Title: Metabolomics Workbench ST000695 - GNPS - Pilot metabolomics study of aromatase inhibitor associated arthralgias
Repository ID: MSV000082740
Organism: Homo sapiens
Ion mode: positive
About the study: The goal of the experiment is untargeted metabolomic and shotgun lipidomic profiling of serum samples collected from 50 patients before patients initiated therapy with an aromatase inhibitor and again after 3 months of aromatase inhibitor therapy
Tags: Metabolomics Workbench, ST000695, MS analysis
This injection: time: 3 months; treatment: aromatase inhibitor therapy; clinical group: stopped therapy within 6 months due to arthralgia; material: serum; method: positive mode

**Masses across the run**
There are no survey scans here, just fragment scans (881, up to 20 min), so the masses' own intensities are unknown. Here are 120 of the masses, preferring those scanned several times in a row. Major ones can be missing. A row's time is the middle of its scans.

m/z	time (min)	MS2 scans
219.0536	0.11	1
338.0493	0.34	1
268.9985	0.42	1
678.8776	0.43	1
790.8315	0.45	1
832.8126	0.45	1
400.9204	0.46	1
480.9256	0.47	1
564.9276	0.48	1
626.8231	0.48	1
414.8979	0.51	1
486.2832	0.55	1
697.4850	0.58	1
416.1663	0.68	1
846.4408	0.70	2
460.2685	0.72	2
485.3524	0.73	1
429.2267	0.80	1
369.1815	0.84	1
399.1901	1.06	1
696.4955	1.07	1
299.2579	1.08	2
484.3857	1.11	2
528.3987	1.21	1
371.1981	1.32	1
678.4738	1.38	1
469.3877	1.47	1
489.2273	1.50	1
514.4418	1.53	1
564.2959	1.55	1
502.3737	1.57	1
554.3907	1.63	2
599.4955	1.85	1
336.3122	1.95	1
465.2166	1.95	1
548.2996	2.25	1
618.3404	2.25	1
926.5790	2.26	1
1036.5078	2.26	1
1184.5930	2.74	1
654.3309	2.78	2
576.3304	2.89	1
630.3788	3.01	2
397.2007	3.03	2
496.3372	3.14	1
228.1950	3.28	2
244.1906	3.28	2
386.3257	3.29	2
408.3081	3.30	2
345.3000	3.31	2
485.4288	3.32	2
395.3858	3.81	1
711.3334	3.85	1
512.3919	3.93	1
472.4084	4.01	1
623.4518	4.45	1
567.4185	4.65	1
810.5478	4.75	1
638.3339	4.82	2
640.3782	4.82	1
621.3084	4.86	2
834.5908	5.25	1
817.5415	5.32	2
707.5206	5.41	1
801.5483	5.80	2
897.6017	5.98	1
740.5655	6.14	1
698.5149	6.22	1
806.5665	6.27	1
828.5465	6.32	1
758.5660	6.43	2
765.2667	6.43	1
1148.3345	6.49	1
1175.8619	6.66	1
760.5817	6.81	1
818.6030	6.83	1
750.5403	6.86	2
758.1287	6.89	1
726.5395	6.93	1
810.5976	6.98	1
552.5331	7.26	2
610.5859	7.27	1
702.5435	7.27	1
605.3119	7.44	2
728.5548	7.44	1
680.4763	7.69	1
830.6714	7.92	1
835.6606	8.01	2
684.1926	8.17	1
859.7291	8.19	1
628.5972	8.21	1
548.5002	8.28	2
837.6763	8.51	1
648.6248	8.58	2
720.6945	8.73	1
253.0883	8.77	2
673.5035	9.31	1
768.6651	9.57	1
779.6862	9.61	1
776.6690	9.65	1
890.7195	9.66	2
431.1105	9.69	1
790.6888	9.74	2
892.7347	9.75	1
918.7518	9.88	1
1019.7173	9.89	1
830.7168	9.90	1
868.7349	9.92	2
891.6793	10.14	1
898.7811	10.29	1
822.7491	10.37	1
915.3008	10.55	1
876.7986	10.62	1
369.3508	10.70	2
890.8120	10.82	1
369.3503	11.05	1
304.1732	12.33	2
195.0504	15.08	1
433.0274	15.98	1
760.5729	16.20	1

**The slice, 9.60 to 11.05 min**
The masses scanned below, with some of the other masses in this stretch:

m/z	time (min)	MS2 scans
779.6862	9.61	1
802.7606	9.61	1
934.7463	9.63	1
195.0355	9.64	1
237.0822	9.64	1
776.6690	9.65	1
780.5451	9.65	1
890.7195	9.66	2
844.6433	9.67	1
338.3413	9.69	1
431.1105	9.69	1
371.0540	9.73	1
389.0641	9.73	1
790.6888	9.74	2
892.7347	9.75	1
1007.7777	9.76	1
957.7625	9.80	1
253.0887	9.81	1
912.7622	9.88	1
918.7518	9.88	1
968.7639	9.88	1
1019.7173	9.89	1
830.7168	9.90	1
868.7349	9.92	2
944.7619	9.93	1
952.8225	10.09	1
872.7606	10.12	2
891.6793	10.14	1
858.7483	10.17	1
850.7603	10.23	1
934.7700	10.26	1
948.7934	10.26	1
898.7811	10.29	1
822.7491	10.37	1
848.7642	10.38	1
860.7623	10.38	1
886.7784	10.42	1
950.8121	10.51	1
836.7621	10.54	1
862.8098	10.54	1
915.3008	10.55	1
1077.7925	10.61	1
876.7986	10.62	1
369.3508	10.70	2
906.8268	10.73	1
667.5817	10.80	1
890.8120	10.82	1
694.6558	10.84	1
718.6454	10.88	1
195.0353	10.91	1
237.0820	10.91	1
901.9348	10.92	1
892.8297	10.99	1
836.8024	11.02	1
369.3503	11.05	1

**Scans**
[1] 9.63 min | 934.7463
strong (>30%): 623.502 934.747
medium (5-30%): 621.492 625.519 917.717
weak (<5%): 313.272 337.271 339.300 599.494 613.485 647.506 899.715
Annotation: Likely formula C59H96O7 ([M+NH4]+, ion C59H100NO7+). Class: Glycerolipids.
Annotated peaks: 934.747 precursor | 899.715 C59H95O6+ | 625.519 C41H69O4+ | 623.502 C41H67O4+ | 621.492 C41H65O4+ | 613.485 C39H65O5+

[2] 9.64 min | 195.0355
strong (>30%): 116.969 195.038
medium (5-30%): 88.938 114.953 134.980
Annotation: Reads as inorganic or metal-containing ion.

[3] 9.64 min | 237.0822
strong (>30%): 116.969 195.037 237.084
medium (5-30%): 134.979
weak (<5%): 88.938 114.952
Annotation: Reads as inorganic or metal-containing ion.

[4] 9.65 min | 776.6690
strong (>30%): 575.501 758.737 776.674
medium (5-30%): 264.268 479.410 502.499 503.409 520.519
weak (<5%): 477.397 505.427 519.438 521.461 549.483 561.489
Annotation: The ion is C48H90NO6+. Class: Glycerolipids.
Annotated peaks: 776.674 precursor | 575.501 C37H67O4+ | 561.489 C36H65O4+ | 519.438 C33H59O4+ | 505.427 C32H57O4+ | 503.409 C32H55O4+ | 502.499 C34H64NO+ | 479.410 C30H55O4+ | 477.397 C30H53O4+ | 264.268 C18H34N+

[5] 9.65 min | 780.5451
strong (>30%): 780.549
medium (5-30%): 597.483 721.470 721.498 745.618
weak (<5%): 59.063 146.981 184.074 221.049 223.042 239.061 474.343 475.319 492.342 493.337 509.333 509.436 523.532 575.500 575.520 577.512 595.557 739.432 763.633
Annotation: Tentatively the lipid PC 34:2 (C42H80NO8P, [M+Na]+). This ion alone may not settle the call.
Annotated peaks: 780.549 precursor | 721.498 C39H73NNaO7P+• | 146.981 C2H5NaO4P+

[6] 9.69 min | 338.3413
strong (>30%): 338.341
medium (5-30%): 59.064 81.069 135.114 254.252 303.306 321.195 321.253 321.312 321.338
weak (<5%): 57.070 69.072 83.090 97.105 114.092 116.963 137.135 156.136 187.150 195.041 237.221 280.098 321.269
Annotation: The ion is C22H44NO+.

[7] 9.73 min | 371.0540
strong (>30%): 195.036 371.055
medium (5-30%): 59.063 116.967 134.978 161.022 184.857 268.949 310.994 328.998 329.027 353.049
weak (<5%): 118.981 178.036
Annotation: Reads as metal adduct ion. A better scan would help confirm this.

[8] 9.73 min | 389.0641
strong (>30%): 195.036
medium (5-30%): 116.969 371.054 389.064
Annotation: Possibly a dimer of the ion at 195.036. Neutral losses: H2O to 371.054.

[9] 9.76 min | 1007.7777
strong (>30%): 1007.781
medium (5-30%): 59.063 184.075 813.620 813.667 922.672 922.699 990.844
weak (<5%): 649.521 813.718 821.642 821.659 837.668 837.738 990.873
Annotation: Ion formula probably C65H103N2O6+. This ion alone may not settle the call.
Annotated peaks: 1007.781 precursor | 922.699 C60H92NO6+ | 837.738 C55H97O5+ | 837.668 C52H89N2O6+ | 813.718 C56H93O3+ | 813.620 C52H81N2O5+ | 184.075 C12H10NO+

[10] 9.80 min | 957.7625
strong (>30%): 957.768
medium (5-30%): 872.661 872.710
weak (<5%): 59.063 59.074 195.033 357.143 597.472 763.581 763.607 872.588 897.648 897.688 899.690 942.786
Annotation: Ion formula probably C61H101N2O6+. This ion alone may not settle the call.
Annotated peaks: 957.768 precursor | 899.690 C57H91N2O6+ | 897.688 C58H91NO6+• | 872.710 C57H94NO5+ | 872.661 C55H88N2O6+• | 763.607 C49H81NO5+• | 763.581 C48H77NO6+• | 597.472 C42H61O2+ | 357.143 C19H21N2O5+

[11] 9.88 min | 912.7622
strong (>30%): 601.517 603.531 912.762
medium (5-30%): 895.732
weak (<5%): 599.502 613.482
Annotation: Ion formula probably C57H102NO7+.
Annotated peaks: 912.762 precursor | 613.482 C39H65O5+ | 603.531 C39H71O4+ | 601.517 C39H69O4+

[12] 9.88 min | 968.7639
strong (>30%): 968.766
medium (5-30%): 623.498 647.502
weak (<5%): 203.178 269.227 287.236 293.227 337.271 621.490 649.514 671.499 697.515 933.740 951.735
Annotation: The ion is C63H102NO6+.

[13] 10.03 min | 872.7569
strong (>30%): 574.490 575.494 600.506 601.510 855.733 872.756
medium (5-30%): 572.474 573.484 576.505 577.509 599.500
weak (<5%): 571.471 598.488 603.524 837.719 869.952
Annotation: The ion is C55H100NO6+. Class: Glycerolipids. The selected precursor is its M+2 isotope peak.

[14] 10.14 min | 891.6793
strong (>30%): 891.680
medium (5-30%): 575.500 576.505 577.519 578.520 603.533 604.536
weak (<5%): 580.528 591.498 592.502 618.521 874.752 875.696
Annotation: Ion formula probably C55H96KO6+.
Annotated peaks: 891.680 precursor | 604.536 C41H73K+• | 603.533 C39H71O4+ | 578.520 C39H71K+• | 577.519 C37H69O4+ | 576.505 C39H69K+• | 575.500 C39H68K+

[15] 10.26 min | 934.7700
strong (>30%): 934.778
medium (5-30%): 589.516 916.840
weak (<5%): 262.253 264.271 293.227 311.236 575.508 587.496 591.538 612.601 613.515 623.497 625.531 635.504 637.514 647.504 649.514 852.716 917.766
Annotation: Ion formula probably C60H102NO6+. The selected precursor is its M+2 isotope peak.

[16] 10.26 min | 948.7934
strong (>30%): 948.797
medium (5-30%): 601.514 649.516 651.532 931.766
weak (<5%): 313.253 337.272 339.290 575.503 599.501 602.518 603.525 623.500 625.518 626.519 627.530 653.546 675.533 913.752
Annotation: The ion is C61H106NO6+. Class: Glycerolipids.
Annotated peaks: 948.797 precursor | 675.533 C45H71O4+ | 653.546 C43H73O4+ | 651.532 C43H71O4+ | 649.516 C43H69O4+ | 625.518 C41H69O4+ | 623.500 C41H67O4+ | 599.501 C39H67O4+ | 575.503 C37H67O4+ | 339.290 C21H39O3+ | 337.272 C21H37O3+ | 313.253 C22H33O+

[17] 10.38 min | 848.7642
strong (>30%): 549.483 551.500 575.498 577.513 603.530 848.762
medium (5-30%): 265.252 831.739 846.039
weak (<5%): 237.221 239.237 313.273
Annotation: Ion formula probably C53H100NO6+. The selected precursor is its M+2 isotope peak.

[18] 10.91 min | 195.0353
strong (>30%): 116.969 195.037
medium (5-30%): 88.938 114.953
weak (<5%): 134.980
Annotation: Reads as inorganic or metal-containing ion.

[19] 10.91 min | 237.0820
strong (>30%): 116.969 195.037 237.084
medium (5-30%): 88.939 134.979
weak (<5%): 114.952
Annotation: Reads as inorganic or metal-containing ion.

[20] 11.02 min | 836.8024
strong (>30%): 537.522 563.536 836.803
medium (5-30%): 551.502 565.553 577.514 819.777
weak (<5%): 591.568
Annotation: The ion is C53H106NO5+.

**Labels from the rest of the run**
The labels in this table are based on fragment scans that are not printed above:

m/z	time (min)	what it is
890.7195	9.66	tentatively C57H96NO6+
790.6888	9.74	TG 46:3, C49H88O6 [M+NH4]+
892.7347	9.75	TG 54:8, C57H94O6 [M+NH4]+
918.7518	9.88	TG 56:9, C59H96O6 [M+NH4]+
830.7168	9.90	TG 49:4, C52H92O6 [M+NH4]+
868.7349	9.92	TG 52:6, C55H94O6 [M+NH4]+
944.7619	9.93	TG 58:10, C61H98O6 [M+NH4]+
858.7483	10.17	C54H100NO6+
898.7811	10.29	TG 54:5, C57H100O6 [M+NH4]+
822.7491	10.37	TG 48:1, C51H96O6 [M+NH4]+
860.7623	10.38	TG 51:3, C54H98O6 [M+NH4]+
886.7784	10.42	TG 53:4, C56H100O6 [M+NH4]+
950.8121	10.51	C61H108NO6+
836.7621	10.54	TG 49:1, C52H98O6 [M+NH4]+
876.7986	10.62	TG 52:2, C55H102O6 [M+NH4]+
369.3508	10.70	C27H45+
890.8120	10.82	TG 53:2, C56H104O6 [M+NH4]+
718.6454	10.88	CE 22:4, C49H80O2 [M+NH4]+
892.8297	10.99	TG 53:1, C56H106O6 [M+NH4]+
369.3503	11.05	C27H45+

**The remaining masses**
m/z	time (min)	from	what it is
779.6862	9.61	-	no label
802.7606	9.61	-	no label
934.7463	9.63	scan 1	probably C59H96O7 [M+NH4]+
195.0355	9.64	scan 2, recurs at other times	probably an inorganic or metal-containing ion (perhaps background, or a peak's tail)
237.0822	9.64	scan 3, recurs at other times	probably an inorganic or metal-containing ion (perhaps background, or a peak's tail)
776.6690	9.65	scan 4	C48H90NO6+
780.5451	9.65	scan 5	tentatively PC 34:2, C42H80NO8P [M+Na]+
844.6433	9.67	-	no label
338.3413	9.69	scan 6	probably C22H44NO+
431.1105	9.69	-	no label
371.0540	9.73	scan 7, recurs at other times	probably a metal adduct ion (perhaps background, or a peak's tail)
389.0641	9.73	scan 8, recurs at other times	no label (perhaps background, or a peak's tail)
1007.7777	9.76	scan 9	tentatively C65H103N2O6+
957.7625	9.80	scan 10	tentatively C61H101N2O6+
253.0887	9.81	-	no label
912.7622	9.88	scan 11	tentatively C57H102NO7+
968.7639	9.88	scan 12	probably C63H102NO6+
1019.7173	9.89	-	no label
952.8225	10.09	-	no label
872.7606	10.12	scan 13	perhaps an isotope peak of C55H100NO6+
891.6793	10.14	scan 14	tentatively C55H96KO6+
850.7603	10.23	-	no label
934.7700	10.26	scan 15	perhaps an isotope peak of C60H102NO6+
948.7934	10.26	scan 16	C61H106NO6+
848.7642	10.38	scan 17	perhaps an isotope peak of C53H100NO6+
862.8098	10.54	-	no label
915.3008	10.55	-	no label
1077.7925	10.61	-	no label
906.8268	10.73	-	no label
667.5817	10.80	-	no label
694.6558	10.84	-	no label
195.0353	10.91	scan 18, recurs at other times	probably an inorganic or metal-containing ion (perhaps background, or a peak's tail)
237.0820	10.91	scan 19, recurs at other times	probably an inorganic or metal-containing ion (perhaps background, or a peak's tail)
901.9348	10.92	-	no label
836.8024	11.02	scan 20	probably C53H106NO5+